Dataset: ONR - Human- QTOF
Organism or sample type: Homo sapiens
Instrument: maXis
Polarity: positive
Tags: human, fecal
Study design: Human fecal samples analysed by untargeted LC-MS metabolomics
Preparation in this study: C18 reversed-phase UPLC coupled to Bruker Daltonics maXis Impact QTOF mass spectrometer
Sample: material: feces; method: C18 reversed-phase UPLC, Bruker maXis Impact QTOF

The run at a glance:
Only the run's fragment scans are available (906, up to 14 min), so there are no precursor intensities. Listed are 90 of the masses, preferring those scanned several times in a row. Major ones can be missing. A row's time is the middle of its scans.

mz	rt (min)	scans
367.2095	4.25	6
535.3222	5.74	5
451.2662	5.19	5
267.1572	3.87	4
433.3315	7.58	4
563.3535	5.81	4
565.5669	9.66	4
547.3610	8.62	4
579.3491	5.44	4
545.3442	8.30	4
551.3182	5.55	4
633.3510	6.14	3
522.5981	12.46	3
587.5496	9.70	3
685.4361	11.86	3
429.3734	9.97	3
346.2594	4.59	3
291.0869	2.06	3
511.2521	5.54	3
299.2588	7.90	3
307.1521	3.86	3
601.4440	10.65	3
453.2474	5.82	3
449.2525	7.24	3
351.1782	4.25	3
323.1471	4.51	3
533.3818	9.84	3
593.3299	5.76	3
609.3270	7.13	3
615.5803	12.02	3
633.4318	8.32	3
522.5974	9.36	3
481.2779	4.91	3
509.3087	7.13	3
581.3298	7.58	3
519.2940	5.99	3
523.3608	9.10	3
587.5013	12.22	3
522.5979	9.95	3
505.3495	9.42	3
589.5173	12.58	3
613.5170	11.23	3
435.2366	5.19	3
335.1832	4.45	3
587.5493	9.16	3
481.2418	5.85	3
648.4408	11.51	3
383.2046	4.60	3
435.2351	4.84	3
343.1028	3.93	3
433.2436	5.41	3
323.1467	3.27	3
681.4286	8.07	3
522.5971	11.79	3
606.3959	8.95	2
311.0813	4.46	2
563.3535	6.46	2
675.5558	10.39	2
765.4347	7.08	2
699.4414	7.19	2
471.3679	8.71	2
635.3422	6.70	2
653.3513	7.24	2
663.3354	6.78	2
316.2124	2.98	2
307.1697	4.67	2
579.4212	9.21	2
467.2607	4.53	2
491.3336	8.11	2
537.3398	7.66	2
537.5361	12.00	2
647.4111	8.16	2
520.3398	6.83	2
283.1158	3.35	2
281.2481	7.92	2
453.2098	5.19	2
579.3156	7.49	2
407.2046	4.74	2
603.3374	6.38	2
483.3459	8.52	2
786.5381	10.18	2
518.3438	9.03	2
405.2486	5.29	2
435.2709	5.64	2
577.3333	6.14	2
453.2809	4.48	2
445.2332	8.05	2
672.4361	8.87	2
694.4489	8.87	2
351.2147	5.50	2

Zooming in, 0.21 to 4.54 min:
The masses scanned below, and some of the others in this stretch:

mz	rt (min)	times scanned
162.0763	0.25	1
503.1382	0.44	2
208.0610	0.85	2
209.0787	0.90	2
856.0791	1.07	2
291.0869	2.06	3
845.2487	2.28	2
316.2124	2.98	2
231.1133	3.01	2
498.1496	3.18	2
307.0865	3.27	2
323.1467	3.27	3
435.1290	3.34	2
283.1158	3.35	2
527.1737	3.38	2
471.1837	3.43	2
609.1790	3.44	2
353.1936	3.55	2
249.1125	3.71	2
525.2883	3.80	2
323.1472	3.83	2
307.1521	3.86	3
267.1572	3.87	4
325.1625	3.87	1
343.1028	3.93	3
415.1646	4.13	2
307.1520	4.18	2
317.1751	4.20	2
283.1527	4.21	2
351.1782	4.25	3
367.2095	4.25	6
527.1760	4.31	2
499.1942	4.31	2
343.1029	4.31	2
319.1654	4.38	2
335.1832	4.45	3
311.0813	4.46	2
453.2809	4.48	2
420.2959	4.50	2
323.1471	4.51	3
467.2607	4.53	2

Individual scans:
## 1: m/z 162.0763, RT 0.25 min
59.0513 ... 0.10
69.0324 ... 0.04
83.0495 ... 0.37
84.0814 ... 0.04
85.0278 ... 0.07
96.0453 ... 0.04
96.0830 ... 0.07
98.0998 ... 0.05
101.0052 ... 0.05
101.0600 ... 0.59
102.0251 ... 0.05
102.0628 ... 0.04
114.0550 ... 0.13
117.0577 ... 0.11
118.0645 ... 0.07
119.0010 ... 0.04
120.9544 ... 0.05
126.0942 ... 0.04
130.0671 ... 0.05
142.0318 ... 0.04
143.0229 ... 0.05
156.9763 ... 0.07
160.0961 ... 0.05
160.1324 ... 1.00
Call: C6H12NO4+; most likely C6H11NO4 as [M+H]+. No structure assigned.

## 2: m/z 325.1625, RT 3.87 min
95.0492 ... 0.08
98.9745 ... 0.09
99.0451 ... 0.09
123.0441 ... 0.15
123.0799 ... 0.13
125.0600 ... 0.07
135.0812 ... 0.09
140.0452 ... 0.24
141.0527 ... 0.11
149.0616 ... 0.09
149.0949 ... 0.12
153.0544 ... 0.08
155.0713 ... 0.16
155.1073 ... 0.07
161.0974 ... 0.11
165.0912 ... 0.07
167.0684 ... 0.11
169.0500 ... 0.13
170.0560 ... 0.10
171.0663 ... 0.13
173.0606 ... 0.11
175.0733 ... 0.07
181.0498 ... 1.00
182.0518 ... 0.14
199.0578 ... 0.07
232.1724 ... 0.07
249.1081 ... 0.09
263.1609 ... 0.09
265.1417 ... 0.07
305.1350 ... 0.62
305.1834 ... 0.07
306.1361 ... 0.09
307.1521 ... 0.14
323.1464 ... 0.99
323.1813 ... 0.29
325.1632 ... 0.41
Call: Mass differences fit H2O to 307.1521. Ion formula probably C15H26NaO6+. This ion alone may not settle the call.

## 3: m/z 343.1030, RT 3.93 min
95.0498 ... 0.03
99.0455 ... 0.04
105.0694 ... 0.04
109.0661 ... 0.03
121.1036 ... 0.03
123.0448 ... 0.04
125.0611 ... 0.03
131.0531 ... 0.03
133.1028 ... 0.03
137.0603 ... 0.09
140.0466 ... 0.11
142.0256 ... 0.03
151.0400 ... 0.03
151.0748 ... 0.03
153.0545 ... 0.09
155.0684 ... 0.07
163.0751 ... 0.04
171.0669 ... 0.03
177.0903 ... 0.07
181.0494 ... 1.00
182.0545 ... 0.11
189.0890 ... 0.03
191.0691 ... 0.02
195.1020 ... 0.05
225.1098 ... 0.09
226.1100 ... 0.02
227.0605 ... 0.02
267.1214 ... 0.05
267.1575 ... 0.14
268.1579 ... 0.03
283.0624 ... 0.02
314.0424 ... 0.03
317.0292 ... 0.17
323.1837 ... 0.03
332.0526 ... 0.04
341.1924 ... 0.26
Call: Mass differences fit C6H10O5 to 181.0494. Tentatively COc1cc(C(=O)OCC2OC(O)C(O)C(O)C2O)cc(OC)c1O or a related isomer (C15H20O10, [M+H-H2O]+).
Candidates, with the chance of each: 0.43 COc1cc(C(=O)OCC2OC(O)C(O)C(O)C2O)cc(OC)c1O as [M+H-H2O]+; 0.06 Benzoic acid + 1O, 2MeO, O-Hex, COc1cc(C(=O)OC2OC(CO)C(O)C(O)C2O)cc(OC)c1O as [M+H-H2O]+; 0.05 COc1cc(C(=O)OC2C(O)OC(CO)C(O)C2O)cc(OC)c1O as [M+H-H2O]+; 0.05 COc1cc(C(=O)OC2C(O)C(O)OC(CO)C2O)cc(OC)c1O as [M+H-H2O]+ (in silico); 0.03 COc1cc2cc(OC)c1OC1OC(COC2=O)C(O)C(O)C1O as [M+H]+; 0.38 not listed

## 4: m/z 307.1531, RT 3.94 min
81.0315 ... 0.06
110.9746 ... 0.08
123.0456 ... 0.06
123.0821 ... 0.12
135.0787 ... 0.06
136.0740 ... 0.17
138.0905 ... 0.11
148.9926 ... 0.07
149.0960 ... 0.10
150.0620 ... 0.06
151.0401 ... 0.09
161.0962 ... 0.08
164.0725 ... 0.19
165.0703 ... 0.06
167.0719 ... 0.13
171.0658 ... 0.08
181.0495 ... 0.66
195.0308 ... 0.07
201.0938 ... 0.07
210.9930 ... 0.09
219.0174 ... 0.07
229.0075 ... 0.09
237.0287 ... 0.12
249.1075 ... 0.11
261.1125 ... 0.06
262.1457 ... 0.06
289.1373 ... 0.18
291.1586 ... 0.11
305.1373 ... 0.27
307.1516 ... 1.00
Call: Mass differences fit C6H10O4 to 161.0962. Ion formula probably C15H24NaO5+. A better scan would help confirm this.

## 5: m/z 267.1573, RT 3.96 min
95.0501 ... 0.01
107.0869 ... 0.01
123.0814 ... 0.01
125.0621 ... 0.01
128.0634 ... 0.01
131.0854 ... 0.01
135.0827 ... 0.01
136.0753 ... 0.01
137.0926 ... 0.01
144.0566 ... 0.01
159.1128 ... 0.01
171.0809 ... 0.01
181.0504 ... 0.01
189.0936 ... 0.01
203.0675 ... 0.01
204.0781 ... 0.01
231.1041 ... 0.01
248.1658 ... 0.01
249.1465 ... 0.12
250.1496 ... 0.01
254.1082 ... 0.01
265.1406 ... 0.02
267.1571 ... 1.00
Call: Mass differences fit H2O to 249.1465. Ion formula probably C13H24NaO4+. A better scan would help confirm this.

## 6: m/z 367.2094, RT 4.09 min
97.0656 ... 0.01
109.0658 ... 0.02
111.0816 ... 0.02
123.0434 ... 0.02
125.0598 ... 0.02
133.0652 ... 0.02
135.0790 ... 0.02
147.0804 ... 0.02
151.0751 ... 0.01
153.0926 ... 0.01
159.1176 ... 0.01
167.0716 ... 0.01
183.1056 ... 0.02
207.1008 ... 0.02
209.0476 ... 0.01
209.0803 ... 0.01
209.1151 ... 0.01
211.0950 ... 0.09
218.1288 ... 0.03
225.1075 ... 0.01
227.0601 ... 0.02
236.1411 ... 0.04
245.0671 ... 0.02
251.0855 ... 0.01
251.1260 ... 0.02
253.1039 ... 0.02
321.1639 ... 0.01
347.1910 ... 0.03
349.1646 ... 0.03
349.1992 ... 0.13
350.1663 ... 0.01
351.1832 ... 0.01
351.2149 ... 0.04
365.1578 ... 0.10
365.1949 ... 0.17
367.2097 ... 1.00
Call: Mass differences fit H2O to 349.1992. Assigned product ions: 349.1992 C18H30NaO5+, 211.0950 C9H16NaO4+, 125.0598 C7H9O2+. Ion formula probably C18H32NaO6+.

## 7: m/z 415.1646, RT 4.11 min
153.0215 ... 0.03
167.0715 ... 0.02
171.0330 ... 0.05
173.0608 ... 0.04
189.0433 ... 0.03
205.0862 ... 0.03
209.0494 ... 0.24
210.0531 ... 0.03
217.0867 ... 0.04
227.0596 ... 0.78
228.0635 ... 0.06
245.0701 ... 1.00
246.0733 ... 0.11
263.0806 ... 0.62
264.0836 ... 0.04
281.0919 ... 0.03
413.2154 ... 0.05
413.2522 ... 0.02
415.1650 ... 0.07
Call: Likely metal adduct ion. A better scan would help confirm this.

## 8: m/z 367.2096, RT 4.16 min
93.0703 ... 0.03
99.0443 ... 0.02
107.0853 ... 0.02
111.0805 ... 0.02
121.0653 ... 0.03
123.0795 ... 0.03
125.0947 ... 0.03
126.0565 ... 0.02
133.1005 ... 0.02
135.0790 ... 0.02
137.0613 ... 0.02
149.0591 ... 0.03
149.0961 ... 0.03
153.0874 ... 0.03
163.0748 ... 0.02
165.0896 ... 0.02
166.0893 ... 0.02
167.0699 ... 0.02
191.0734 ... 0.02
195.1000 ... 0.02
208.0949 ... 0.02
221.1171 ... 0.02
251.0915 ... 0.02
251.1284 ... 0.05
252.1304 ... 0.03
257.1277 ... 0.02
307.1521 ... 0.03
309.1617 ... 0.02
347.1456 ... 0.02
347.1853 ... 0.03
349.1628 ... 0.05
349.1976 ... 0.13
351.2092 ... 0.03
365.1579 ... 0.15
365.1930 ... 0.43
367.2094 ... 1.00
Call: Ion formula probably C18H32NaO6+.

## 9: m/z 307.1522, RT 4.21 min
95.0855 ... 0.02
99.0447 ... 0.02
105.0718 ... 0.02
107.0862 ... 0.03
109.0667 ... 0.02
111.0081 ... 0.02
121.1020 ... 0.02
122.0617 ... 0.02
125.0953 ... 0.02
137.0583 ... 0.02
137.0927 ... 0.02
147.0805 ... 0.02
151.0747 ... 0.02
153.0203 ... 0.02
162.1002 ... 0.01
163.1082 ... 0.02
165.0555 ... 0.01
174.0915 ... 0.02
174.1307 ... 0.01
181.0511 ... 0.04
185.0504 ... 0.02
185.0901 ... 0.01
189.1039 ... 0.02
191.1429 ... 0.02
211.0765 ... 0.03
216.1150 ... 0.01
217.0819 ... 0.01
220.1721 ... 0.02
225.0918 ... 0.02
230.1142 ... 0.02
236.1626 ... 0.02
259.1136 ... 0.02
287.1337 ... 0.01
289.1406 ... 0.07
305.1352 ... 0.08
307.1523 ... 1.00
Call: Mass differences fit H2O to 289.1406. Ion formula probably C15H24NaO5+.

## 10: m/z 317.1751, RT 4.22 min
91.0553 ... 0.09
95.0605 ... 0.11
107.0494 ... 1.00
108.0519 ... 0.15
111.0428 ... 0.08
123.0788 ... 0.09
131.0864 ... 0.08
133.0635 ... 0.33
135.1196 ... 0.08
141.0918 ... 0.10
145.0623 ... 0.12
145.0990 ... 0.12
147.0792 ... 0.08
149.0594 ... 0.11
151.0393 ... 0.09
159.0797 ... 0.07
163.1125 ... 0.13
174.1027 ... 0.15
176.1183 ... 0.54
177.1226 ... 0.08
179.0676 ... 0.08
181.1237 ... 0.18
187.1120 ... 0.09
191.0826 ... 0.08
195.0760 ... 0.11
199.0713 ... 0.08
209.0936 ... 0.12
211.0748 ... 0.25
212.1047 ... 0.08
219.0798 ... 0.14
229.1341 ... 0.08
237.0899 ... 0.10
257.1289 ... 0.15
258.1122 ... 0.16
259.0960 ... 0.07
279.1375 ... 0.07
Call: C19H25O4+; most likely C19H24O4 as [M+H]+. No structure assigned.

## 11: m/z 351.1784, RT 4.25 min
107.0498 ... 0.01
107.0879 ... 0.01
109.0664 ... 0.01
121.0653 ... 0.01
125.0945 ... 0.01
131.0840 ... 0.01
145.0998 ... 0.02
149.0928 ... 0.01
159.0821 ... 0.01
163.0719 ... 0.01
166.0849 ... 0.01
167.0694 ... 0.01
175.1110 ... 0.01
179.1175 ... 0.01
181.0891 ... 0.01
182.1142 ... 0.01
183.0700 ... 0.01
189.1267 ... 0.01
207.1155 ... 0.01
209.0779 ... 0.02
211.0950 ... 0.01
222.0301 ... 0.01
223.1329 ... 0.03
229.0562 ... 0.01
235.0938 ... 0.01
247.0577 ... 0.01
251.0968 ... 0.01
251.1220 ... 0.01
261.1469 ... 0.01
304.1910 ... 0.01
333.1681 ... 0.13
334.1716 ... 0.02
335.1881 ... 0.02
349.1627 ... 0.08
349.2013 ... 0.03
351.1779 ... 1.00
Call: Mass differences fit H2O to 333.1681. Assigned product ions: 333.1681 C17H26NaO5+, 235.0938 C11H16NaO4+, 223.1329 C13H19O3+, 211.0950 C9H16NaO4+, 121.0653 C8H9O+, 107.0498 C7H7O+. Ion formula probably C17H28NaO6+.

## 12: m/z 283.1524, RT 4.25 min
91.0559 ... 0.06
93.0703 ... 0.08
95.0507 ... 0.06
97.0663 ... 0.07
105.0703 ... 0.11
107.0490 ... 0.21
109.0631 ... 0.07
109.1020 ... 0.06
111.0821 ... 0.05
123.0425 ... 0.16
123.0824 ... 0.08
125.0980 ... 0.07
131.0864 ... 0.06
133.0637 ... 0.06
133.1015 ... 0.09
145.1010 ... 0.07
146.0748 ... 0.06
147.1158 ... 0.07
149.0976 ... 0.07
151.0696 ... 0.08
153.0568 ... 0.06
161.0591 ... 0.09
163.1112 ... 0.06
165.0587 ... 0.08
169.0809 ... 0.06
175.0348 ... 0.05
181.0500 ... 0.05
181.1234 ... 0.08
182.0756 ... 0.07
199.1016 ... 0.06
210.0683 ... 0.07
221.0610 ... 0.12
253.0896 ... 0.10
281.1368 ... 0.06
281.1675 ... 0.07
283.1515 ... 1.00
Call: Small ions: 145.1010 C11H13+, 133.1015 C10H13+, 109.1020 C8H13+, 105.0703 C8H9+, 93.0703 C7H9+. No formula scored well. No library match.

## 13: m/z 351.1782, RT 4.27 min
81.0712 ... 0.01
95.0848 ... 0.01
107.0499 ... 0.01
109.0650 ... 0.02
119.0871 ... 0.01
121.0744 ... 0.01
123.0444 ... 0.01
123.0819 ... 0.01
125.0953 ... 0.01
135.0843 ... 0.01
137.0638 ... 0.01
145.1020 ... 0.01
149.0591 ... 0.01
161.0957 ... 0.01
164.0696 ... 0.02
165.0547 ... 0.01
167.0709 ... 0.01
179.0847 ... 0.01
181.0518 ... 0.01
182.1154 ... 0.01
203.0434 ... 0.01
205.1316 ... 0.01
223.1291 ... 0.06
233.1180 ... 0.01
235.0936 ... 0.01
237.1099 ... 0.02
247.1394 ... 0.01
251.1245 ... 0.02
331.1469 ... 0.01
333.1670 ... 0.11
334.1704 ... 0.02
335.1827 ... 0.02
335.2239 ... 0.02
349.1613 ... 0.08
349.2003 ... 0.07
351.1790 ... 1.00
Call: Mass differences fit H2O to 333.1670. Assigned product ions: 333.1670 C17H26NaO5+, 237.1099 C11H18NaO4+, 167.0709 C9H11O3+, 165.0547 C9H9O3+, 161.0957 C11H13O+, 109.0650 C7H9O+. Ion formula probably C17H28NaO6+.

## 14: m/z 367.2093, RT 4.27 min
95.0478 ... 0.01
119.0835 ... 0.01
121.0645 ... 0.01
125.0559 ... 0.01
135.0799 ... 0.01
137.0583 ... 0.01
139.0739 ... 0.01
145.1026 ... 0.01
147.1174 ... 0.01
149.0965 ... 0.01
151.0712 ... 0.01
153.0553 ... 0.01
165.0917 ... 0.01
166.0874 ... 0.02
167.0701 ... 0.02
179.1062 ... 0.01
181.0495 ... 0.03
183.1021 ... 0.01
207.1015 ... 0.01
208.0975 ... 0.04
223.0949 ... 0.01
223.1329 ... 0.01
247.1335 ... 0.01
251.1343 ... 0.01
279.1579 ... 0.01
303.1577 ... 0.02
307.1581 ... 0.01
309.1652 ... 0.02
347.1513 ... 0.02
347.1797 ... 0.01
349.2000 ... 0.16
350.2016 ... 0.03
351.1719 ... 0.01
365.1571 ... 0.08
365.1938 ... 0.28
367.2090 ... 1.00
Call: Mass differences fit H2O to 349.2000. C18H32NaO6+; most likely C18H32O6 as [M+Na]+. No structure assigned.

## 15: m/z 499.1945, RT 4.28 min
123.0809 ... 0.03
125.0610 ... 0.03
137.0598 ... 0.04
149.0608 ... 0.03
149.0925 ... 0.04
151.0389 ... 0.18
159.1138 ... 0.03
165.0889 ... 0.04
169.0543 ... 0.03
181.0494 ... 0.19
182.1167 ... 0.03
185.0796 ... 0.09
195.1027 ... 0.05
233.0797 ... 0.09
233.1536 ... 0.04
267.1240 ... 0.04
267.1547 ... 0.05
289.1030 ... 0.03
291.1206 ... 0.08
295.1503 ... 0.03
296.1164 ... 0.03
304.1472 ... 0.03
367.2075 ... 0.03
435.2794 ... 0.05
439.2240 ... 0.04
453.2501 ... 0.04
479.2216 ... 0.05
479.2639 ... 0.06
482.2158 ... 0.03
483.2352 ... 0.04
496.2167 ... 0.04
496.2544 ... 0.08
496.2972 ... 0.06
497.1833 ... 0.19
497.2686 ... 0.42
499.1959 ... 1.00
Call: Composition C25H32NaO9+; not identified further. This ion alone may not settle the call.

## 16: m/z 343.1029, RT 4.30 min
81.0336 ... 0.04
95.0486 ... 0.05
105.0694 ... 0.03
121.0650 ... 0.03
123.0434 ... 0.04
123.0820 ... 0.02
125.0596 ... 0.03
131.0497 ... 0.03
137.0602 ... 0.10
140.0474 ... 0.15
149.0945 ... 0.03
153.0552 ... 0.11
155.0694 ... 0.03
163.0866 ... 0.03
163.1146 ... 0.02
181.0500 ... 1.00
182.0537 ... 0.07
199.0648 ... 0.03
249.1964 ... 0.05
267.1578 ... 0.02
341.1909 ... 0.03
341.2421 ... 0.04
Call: Mass differences fit C6H10O5 to 181.0500. Tentatively COc1cc(C(=O)OCC2OC(O)C(O)C(O)C2O)cc(OC)c1O or a related isomer (C15H20O10, [M+H-H2O]+).
Candidates, with the chance of each: 0.43 COc1cc(C(=O)OCC2OC(O)C(O)C(O)C2O)cc(OC)c1O as [M+H-H2O]+; 0.06 Benzoic acid + 1O, 2MeO, O-Hex, COc1cc(C(=O)OC2OC(CO)C(O)C(O)C2O)cc(OC)c1O as [M+H-H2O]+; 0.05 COc1cc(C(=O)OC2C(O)OC(CO)C(O)C2O)cc(OC)c1O as [M+H-H2O]+; 0.05 COc1cc(C(=O)OC2C(O)C(O)OC(CO)C2O)cc(OC)c1O as [M+H-H2O]+ (in silico); 0.03 COc1cc2cc(OC)c1OC1OC(COC2=O)C(O)C(O)C1O as [M+H]+; 0.38 not listed

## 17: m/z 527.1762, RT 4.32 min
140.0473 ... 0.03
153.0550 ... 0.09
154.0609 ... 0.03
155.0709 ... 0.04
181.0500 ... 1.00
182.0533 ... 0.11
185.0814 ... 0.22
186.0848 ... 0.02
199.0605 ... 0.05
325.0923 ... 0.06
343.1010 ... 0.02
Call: Tentatively COc1cc(C(=O)OCC2OC(Oc3cc(OC)c(OC)c(OC)c3)C(O)C(O)C2O)cc(OC)c1O or a related isomer (C24H30O13, [M+H]+). Likely class: Tannins.
Candidates for C24H30O13 [M+H]+, with the chance of each: 0.12 COc1cc(C(=O)OCC2OC(Oc3cc(OC)c(OC)c(OC)c3)C(O)C(O)C2O)cc(OC)c1O; 0.04 COc1cc(OC)c(OC2OC(COC(=O)c3cc(OC)c(O)c(OC)c3)C(O)C(O)C2O)c(OC)c1 (in silico); 0.84 not listed

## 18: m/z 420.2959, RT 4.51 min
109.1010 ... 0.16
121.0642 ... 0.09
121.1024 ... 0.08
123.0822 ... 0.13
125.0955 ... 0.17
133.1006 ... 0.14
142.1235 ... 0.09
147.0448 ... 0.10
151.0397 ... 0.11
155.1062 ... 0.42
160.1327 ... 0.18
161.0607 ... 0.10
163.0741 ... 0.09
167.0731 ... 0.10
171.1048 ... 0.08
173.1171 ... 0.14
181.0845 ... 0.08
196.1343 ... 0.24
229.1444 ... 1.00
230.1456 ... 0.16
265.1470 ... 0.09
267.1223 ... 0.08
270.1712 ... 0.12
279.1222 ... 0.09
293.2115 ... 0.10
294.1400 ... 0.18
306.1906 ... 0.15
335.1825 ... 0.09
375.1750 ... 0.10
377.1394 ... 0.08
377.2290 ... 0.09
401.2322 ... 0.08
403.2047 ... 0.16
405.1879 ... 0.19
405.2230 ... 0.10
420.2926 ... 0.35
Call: Small ions: 142.1235 C8H16NO+, 109.1010 C8H13+. No formula scored well. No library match.

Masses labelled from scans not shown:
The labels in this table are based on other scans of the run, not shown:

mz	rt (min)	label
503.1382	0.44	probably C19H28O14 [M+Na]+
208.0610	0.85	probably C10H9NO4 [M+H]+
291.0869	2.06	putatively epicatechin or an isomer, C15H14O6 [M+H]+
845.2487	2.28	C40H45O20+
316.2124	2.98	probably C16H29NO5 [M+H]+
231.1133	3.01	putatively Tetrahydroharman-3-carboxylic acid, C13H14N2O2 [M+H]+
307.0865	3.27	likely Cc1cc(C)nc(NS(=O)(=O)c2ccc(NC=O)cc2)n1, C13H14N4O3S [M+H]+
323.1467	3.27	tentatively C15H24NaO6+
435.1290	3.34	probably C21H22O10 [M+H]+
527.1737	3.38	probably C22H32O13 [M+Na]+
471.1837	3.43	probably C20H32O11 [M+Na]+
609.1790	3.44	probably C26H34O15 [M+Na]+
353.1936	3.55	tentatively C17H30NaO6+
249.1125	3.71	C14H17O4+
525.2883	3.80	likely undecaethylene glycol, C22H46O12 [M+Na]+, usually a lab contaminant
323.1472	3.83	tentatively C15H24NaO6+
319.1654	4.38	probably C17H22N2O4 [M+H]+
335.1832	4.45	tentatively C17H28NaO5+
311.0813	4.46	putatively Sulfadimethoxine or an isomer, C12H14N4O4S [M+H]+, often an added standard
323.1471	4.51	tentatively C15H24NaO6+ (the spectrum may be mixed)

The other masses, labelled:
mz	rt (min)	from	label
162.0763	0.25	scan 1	probably C6H11NO4 [M+H]+
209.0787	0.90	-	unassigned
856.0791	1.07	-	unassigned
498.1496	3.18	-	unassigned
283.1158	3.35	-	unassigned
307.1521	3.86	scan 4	tentatively C15H24NaO5+
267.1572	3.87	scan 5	tentatively C13H24NaO4+
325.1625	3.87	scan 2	tentatively C15H26NaO6+
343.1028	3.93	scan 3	tentatively COc1cc(C(=O)OCC2OC(O)C(O)C(O)C2O)cc(OC)c1O or an isomer, C15H20O10 [M+H-H2O]+
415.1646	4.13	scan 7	probably a metal adduct ion
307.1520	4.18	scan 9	tentatively C15H24NaO5+
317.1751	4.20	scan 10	probably C19H24O4 [M+H]+
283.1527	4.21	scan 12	unassigned
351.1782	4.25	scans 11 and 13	tentatively C17H28NaO6+
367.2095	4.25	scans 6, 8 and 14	probably C18H32O6 [M+Na]+
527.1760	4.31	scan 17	tentatively COc1cc(C(=O)OCC2OC(Oc3cc(OC)c(OC)c(OC)c3)C(O)C(O)C2O)cc(OC)c1O or an isomer, C24H30O13 [M+H]+
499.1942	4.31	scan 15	probably C25H32NaO9+
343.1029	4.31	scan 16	tentatively COc1cc(C(=O)OCC2OC(O)C(O)C(O)C2O)cc(OC)c1O or an isomer, C15H20O10 [M+H-H2O]+
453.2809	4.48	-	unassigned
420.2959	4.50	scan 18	unassigned
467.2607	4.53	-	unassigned